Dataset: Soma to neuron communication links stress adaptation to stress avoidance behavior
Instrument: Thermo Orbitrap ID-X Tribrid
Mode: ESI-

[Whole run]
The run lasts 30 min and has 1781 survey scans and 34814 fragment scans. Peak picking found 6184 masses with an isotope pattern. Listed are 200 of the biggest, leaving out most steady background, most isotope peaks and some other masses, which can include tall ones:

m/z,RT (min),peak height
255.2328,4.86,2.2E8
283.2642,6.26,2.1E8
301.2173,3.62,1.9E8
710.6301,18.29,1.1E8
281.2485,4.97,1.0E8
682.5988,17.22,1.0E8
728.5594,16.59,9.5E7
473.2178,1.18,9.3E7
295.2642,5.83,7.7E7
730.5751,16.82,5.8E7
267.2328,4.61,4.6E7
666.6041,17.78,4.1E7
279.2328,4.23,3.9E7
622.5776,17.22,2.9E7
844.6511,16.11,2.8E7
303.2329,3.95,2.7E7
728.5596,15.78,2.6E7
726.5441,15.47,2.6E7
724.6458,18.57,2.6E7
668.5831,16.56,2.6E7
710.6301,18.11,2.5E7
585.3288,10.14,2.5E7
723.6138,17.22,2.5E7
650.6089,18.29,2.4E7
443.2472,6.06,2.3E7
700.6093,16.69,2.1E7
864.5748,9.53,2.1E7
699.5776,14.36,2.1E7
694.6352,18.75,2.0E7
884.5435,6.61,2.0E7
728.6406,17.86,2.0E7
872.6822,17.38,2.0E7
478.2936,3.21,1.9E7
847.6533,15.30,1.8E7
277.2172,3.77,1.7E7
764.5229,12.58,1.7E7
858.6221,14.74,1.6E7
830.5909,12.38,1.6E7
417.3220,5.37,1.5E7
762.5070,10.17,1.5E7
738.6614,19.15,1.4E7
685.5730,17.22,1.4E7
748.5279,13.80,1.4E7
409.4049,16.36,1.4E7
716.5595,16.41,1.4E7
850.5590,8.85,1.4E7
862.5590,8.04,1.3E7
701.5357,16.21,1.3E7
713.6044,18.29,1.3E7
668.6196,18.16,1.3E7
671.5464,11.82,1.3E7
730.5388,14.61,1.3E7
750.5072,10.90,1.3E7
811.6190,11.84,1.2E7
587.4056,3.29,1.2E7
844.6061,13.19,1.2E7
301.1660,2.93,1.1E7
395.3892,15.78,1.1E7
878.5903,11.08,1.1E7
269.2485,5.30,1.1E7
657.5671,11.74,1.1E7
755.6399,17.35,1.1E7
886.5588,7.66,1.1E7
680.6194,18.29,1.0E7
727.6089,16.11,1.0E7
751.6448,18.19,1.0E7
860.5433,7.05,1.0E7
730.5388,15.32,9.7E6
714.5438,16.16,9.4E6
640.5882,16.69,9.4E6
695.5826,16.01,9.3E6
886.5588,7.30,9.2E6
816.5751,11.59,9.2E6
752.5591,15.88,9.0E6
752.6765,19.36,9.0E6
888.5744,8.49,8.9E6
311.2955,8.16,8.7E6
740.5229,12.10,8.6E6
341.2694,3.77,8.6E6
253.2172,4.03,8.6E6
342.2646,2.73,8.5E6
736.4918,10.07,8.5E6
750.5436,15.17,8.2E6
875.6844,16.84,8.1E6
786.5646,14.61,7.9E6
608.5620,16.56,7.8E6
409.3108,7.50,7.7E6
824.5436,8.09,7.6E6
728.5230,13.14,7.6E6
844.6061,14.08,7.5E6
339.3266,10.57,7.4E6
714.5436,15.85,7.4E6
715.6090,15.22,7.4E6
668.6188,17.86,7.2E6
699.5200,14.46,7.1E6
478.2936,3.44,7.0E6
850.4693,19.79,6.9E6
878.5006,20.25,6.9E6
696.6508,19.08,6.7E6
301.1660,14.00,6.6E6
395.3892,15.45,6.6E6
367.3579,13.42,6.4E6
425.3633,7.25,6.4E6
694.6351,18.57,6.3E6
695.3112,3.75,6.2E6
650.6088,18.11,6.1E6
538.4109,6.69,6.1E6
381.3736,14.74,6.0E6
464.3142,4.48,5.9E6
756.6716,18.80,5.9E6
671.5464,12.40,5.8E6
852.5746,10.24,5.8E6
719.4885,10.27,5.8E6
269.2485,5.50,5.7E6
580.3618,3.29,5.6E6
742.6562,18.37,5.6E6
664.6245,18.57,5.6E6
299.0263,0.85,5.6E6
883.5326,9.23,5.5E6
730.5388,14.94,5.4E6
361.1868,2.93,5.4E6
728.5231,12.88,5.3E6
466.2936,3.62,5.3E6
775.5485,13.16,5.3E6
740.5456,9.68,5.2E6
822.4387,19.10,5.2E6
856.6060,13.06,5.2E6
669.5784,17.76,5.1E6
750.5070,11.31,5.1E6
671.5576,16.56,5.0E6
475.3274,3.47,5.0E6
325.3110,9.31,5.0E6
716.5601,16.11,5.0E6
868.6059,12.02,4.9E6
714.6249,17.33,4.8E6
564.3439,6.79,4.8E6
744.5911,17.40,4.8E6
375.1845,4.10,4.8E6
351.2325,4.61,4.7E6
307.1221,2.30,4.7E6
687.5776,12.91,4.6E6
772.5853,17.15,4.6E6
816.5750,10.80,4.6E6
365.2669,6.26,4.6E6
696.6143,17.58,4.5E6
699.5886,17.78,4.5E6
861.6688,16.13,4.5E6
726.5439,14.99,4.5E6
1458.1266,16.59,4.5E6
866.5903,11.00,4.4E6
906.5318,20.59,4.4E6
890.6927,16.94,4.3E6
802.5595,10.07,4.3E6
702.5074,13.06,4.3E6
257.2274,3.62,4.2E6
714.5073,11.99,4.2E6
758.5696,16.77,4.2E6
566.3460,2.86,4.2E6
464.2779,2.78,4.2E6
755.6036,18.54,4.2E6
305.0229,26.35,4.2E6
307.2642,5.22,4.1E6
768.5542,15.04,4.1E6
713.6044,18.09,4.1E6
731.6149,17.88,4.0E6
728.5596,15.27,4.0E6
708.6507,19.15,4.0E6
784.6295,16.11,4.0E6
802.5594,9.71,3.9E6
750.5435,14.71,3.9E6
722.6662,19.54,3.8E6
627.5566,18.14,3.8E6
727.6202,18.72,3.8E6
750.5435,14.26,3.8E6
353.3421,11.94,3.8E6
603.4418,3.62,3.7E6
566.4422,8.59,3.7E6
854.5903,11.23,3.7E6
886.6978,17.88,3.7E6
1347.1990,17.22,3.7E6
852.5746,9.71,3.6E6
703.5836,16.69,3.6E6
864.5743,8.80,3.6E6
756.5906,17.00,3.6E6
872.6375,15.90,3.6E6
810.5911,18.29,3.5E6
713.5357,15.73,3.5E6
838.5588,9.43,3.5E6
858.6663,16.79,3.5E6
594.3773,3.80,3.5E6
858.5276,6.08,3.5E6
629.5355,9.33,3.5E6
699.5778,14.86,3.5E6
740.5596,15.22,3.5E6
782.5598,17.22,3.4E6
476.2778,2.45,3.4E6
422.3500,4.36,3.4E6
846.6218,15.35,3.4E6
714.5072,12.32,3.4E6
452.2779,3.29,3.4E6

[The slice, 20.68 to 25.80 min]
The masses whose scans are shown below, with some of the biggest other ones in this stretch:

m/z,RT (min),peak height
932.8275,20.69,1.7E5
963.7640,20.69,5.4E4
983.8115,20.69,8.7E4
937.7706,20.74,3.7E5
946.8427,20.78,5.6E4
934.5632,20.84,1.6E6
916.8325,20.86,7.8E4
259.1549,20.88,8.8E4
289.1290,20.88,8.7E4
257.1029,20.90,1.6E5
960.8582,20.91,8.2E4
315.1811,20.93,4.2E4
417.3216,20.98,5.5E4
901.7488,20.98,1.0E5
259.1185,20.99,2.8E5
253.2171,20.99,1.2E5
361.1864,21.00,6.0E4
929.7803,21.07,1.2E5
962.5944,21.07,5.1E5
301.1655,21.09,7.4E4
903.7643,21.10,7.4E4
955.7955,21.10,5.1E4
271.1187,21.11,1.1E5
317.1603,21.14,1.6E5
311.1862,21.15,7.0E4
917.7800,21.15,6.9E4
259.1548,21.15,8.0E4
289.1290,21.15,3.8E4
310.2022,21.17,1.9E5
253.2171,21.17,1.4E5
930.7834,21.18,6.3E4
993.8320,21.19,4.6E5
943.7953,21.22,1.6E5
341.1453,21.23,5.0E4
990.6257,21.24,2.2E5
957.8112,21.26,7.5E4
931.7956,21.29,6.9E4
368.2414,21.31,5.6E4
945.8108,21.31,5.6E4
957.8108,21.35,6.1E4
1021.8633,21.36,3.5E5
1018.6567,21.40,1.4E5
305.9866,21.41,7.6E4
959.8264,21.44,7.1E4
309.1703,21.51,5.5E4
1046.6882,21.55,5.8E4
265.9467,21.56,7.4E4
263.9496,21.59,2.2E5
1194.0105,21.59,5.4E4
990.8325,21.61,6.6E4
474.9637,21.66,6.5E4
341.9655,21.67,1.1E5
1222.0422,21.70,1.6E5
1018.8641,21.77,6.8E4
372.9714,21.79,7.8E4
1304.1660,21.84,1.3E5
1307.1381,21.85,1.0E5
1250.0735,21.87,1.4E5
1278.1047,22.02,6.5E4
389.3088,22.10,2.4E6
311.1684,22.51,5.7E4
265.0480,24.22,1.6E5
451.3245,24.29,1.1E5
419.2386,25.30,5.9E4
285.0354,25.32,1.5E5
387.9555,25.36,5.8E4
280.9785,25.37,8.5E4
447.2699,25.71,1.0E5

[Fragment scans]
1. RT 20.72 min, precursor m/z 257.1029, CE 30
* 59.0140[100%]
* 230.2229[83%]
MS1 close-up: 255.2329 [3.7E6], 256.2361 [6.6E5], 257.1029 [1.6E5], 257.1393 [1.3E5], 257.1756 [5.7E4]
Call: The ion is C12H17O6-. A better scan would help confirm this. The spectrum may be mixed.
Ranked candidates for C12H18O6 [M-H]-: 7% CC1(C)C(O)C1(O)C1OC(=O)C2(O)C(C)(C)C12O; 3% ethyl 2-acetyloxy-3-oxo-2-propanoylpentanoate, CCOC(=O)C(OC(C)=O)(C(=O)CC)C(=O)CC; 3% O=C1OC(C(O)CO)C(OC2CCCCC2)=C1O; 87% none of these
Fragment ions: m/z 59.0140 C2H3O2-

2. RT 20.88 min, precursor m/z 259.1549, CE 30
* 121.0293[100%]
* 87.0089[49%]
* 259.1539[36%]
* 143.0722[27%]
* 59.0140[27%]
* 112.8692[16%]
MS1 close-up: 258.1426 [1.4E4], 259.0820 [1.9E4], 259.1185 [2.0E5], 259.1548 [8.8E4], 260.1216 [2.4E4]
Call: The ion is C13H23O5-.
Fragment ions: m/z 59.0140 C2H3O2-; m/z 87.0089 C3H3O3-; m/z 121.0293 C7H5O2-; m/z 143.0722 C7H11O3-; m/z 259.1539 C13H23O5- precursor

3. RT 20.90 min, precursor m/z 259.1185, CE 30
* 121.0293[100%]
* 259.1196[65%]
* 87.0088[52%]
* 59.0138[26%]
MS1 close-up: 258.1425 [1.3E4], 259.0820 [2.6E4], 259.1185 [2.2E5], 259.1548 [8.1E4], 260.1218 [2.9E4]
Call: The ion is C12H19O6-.
Fragment ions: m/z 59.0138 C2H3O2-; m/z 87.0088 C3H3O3-; m/z 121.0293 C7H5O2-; m/z 259.1196 C12H19O6- precursor

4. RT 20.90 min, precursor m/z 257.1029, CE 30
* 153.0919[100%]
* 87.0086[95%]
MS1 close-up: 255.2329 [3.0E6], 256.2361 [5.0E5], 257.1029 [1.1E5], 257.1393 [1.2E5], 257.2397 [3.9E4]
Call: The ion is C12H17O6-.
Fragment ions: m/z 87.0086 C3H3O3-; m/z 153.0919 C9H13O2-

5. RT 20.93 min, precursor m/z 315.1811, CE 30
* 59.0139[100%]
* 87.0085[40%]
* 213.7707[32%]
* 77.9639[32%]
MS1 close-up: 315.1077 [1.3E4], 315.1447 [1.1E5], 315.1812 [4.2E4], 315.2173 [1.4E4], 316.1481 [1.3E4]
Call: The ion is C16H27O6-.
Fragment ions: m/z 59.0139 C2H3O2-; m/z 87.0085 C3H3O3-

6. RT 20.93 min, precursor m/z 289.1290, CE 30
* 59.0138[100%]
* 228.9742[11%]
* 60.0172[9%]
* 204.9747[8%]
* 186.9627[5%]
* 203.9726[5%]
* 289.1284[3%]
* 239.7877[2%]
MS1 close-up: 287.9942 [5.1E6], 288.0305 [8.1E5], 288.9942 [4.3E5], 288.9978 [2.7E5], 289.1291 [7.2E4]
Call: The ion is C13H21O7-. Another ion of the same compound would help confirm this.
Fragment ions: m/z 59.0138 C2H3O2-; m/z 289.1284 C13H21O7- precursor

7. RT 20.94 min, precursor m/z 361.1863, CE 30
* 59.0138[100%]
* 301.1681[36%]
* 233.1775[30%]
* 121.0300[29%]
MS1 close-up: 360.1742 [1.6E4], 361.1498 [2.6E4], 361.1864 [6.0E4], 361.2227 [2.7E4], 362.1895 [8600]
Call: The ion is C17H29O8-.
Fragment ions: m/z 59.0138 C2H3O2-; m/z 121.0300 C7H5O2-

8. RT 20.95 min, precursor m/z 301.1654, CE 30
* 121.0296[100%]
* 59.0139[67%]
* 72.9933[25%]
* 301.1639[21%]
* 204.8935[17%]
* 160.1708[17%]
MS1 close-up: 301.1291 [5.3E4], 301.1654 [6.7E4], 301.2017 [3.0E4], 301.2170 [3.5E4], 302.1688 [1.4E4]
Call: The ion is C15H25O6-.
Fragment ions: m/z 59.0139 C2H3O2-; m/z 72.9933 C2HO3-; m/z 121.0296 C7H5O2-; m/z 301.1639 C15H25O6- precursor

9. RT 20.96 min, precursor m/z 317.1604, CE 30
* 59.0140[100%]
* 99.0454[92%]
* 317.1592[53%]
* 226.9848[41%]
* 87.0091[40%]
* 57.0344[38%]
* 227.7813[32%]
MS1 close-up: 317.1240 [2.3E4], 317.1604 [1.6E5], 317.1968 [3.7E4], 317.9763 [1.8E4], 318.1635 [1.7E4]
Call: The ion is C15H25O7-.
Fragment ions: m/z 57.0344 C3H5O-; m/z 59.0140 C2H3O2-; m/z 87.0091 C3H3O3-; m/z 99.0454 C5H7O2-; m/z 317.1592 C15H25O7- precursor

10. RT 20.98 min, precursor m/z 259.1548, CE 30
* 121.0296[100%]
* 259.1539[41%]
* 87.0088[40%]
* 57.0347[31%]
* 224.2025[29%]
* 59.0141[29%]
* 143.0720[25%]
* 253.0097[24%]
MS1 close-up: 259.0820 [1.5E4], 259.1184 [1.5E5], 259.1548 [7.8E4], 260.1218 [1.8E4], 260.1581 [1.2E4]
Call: The ion is C13H23O5-.
Fragment ions: m/z 57.0347 C3H5O-; m/z 59.0141 C2H3O2-; m/z 87.0088 C3H3O3-; m/z 121.0296 C7H5O2-; m/z 143.0720 C7H11O3-; m/z 259.1539 C13H23O5- precursor

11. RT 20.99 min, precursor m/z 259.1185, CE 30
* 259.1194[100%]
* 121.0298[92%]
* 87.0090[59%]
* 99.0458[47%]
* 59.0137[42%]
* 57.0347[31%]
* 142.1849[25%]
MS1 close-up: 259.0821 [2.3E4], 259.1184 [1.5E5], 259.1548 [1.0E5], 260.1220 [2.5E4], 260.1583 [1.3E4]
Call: The ion is C12H19O6-.
Fragment ions: m/z 57.0347 C3H5O-; m/z 59.0137 C2H3O2-; m/z 87.0090 C3H3O3-; m/z 99.0458 C5H7O2-; m/z 121.0298 C7H5O2-; m/z 259.1194 C12H19O6- precursor

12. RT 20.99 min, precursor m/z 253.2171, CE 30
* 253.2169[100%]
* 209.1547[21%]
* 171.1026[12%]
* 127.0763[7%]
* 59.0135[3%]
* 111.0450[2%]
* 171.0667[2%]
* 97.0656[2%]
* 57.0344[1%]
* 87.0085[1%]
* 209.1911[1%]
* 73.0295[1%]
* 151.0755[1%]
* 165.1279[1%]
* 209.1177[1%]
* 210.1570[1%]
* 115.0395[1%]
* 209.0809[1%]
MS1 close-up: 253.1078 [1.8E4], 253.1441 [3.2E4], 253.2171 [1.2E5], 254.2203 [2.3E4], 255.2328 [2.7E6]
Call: Ion C16H29O2-, likely [M-H]- of C16H30O2; structure open. Class: Fatty Acyls.
Fragment ions: m/z 57.0344 C3H5O-; m/z 59.0135 C2H3O2-; m/z 73.0295 C3H5O2-; m/z 97.0656 C6H9O-; m/z 111.0450 C6H7O2-; m/z 127.0763 C7H11O2-; m/z 165.1279 C11H17O- (loss of C5H12O); m/z 209.1547 C13H21O2- (loss of C3H8); m/z 209.1911 C14H25O- (loss of C2H4O); m/z 253.2169 C16H29O2- precursor

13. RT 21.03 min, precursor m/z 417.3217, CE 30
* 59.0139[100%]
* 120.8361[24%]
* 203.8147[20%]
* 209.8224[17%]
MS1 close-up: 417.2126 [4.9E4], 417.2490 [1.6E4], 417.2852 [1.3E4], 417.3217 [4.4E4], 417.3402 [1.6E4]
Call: The ion is C23H45O6-.
Fragment ions: m/z 59.0139 C2H3O2-

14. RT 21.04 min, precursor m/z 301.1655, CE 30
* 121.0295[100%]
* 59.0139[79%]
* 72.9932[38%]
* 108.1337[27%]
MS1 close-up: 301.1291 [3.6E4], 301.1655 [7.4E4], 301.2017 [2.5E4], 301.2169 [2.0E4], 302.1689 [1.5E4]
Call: The ion is C15H25O6-.
Fragment ions: m/z 59.0139 C2H3O2-; m/z 72.9932 C2HO3-; m/z 121.0295 C7H5O2-

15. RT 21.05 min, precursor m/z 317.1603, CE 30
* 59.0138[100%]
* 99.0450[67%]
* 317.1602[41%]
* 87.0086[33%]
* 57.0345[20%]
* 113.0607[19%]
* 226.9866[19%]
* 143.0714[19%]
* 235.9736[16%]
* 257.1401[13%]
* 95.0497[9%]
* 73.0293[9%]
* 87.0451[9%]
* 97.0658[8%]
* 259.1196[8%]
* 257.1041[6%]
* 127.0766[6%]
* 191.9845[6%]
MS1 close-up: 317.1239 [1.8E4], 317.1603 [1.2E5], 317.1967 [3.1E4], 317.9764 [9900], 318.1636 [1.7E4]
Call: Ion formula probably C15H25O7-.
Fragment ions: m/z 57.0345 C3H5O-; m/z 59.0138 C2H3O2-; m/z 73.0293 C3H5O2-; m/z 87.0086 C3H3O3-; m/z 87.0451 C4H7O2-; m/z 95.0497 C6H7O-; m/z 97.0658 C6H9O-; m/z 99.0450 C5H7O2-; m/z 113.0607 C6H9O2-; m/z 127.0766 C7H11O2-; m/z 143.0714 C7H11O3-; m/z 257.1401 C13H21O5- (loss of C2H4O2); m/z 259.1196 C12H19O6- (loss of C3H6O); m/z 317.1602 C15H25O7- precursor

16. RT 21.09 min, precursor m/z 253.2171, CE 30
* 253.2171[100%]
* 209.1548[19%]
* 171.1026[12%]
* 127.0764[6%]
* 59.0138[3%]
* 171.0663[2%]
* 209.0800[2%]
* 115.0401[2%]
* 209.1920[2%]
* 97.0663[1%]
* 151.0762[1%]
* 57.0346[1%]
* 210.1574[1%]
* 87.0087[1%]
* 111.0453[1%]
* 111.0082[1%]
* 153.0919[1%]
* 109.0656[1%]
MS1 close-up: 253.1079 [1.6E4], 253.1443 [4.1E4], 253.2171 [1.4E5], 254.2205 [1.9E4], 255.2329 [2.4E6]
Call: Ion C16H29O2-, likely [M-H]- of C16H30O2; structure open.
Fragment ions: m/z 57.0346 C3H5O-; m/z 59.0138 C2H3O2-; m/z 97.0663 C6H9O-; m/z 109.0656 C7H9O-; m/z 111.0453 C6H7O2-; m/z 127.0764 C7H11O2-; m/z 153.0919 C9H13O2-; m/z 209.1548 C13H21O2- (loss of C3H8); m/z 209.1920 C14H25O- (loss of C2H4O); m/z 253.2171 C16H29O2- precursor

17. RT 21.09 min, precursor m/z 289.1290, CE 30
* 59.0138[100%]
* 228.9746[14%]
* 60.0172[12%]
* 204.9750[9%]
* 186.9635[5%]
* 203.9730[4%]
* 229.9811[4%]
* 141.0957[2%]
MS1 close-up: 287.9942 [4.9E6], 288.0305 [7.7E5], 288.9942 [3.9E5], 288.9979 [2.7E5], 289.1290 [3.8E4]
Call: The ion is C13H21O7-. Another ion of the same compound would help confirm this.
Fragment ions: m/z 59.0138 C2H3O2-

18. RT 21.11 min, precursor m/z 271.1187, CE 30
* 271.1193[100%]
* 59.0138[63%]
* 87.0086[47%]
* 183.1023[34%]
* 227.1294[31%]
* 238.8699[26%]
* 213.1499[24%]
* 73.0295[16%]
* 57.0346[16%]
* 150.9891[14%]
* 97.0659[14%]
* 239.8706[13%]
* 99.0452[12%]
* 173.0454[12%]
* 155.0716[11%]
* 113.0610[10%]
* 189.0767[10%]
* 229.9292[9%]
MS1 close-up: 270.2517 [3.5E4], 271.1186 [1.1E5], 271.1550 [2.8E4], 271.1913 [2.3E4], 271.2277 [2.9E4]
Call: The ion is C13H19O6-.
Fragment ions: m/z 57.0346 C3H5O-; m/z 59.0138 C2H3O2-; m/z 73.0295 C3H5O2-; m/z 87.0086 C3H3O3-; m/z 97.0659 C6H9O-; m/z 99.0452 C5H7O2-; m/z 113.0610 C6H9O2-; m/z 155.0716 C8H11O3-; m/z 173.0454 C7H9O5- (loss of C6H10O); m/z 183.1023 C10H15O3- (loss of C3H4O3); m/z 189.0767 C8H13O5- (loss of C5H6O); m/z 227.1294 C12H19O4- (loss of CO2); m/z 271.1193 C13H19O6- precursor

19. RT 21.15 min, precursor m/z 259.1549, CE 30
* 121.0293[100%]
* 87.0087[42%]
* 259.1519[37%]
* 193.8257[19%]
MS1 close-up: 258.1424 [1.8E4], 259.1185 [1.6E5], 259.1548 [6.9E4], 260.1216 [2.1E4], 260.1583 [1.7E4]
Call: The ion is C13H23O5-.
Fragment ions: m/z 87.0087 C3H3O3-; m/z 121.0293 C7H5O2-

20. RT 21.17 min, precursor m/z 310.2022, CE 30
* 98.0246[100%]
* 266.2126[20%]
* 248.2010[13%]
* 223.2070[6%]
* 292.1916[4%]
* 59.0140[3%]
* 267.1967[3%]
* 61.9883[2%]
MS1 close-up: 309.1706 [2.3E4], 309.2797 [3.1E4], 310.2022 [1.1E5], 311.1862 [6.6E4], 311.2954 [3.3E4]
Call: Ion C17H28NO4-, likely [M-H]- of C17H29NO4; structure open.
Fragment ions: m/z 98.0246 C4H4NO2-; m/z 223.2070 C15H27O- (loss of C2HNO3); m/z 248.2010 C16H26NO- (loss of CH2O3); m/z 266.2126 C16H28NO2- (loss of CO2); m/z 292.1916 C17H26NO3- (loss of H2O)

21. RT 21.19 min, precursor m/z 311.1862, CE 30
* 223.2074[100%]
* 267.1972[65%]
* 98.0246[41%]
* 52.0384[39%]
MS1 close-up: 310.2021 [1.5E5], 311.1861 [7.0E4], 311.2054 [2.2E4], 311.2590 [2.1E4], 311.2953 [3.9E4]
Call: The ion is C17H27O5-.
Fragment ions: m/z 223.2074 C15H27O- (loss of C2O4); m/z 267.1972 C16H27O3- (loss of CO2)

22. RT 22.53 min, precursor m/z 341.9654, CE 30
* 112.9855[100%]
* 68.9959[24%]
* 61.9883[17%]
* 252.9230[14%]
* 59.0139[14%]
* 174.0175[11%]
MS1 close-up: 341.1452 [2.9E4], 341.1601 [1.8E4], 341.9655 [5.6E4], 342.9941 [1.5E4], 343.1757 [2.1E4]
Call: Reads as inorganic or metal-containing ion. A better scan would help confirm this.

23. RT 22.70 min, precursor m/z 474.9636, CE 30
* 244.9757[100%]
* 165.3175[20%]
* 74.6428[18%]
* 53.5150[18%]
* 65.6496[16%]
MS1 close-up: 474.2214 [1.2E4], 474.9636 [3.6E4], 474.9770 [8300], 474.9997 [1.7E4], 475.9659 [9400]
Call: Reads as inorganic or metal-containing ion. A better scan would help confirm this. The spectrum may be mixed.

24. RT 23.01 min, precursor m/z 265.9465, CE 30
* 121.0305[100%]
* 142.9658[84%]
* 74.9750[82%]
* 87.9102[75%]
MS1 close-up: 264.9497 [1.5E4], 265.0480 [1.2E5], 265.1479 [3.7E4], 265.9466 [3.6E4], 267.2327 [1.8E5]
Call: Reads as inorganic or metal-containing ion. The spectrum may be mixed.

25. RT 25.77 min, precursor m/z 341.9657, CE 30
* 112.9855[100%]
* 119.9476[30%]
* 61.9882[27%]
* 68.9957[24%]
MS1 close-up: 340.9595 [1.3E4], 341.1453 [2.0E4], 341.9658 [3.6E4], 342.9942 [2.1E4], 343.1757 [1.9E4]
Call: Reads as inorganic or metal-containing ion. A better scan would help confirm this. The spectrum may be mixed.

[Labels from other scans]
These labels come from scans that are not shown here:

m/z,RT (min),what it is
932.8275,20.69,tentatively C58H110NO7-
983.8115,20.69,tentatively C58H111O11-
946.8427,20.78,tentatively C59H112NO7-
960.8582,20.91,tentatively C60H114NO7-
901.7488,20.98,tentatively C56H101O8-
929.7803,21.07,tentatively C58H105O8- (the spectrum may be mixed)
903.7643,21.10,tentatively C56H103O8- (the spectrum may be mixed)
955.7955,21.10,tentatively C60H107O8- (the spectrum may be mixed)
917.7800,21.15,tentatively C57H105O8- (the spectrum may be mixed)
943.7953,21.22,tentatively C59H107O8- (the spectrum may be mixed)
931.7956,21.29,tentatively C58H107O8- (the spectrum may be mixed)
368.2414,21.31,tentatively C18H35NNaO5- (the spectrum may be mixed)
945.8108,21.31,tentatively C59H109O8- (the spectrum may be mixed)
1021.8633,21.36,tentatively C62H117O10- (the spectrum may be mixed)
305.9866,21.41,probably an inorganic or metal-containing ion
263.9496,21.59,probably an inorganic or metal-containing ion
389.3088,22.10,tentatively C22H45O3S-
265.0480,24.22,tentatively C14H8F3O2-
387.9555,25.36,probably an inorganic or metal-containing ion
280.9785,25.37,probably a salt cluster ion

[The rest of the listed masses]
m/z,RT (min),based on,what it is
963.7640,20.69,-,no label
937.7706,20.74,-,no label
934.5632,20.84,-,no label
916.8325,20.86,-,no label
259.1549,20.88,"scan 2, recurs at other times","C13H23O5- (perhaps background, or a peak's tail)"
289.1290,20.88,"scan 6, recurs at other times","probably C13H21O7- (perhaps background, or a peak's tail)"
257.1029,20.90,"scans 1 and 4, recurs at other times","probably C12H17O6- (the spectrum may be mixed) (perhaps background, or a peak's tail)"
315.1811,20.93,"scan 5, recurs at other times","C16H27O6- (perhaps background, or a peak's tail)"
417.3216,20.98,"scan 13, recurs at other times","C23H45O6- (perhaps background, or a peak's tail)"
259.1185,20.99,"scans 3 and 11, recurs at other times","C12H19O6- (perhaps background, or a peak's tail)"
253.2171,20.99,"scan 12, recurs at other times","probably C16H30O2 [M-H]- (perhaps background, or a peak's tail)"
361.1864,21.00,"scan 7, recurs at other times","C17H29O8- (perhaps background, or a peak's tail)"
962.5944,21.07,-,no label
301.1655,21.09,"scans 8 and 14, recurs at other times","C15H25O6- (perhaps background, or a peak's tail)"
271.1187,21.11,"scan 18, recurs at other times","C13H19O6- (perhaps background, or a peak's tail)"
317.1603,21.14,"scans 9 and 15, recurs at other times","C15H25O7- (perhaps background, or a peak's tail)"
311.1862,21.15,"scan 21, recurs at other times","C17H27O5- (perhaps background, or a peak's tail)"
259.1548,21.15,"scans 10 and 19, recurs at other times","C13H23O5- (perhaps background, or a peak's tail)"
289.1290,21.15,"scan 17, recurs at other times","probably C13H21O7- (perhaps background, or a peak's tail)"
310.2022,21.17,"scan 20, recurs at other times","probably C17H29NO4 [M-H]- (perhaps background, or a peak's tail)"
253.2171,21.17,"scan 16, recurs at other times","probably C16H30O2 [M-H]- (perhaps background, or a peak's tail)"
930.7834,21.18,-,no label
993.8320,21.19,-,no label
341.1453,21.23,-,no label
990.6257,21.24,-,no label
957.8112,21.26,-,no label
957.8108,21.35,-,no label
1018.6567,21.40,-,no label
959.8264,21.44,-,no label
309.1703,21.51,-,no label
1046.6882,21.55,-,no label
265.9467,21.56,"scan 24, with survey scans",probably an isotope peak of 263.9496
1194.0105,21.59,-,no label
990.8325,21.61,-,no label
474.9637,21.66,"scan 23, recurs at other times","probably an inorganic or metal-containing ion (perhaps background, or a peak's tail)"
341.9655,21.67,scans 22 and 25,probably an inorganic or metal-containing ion
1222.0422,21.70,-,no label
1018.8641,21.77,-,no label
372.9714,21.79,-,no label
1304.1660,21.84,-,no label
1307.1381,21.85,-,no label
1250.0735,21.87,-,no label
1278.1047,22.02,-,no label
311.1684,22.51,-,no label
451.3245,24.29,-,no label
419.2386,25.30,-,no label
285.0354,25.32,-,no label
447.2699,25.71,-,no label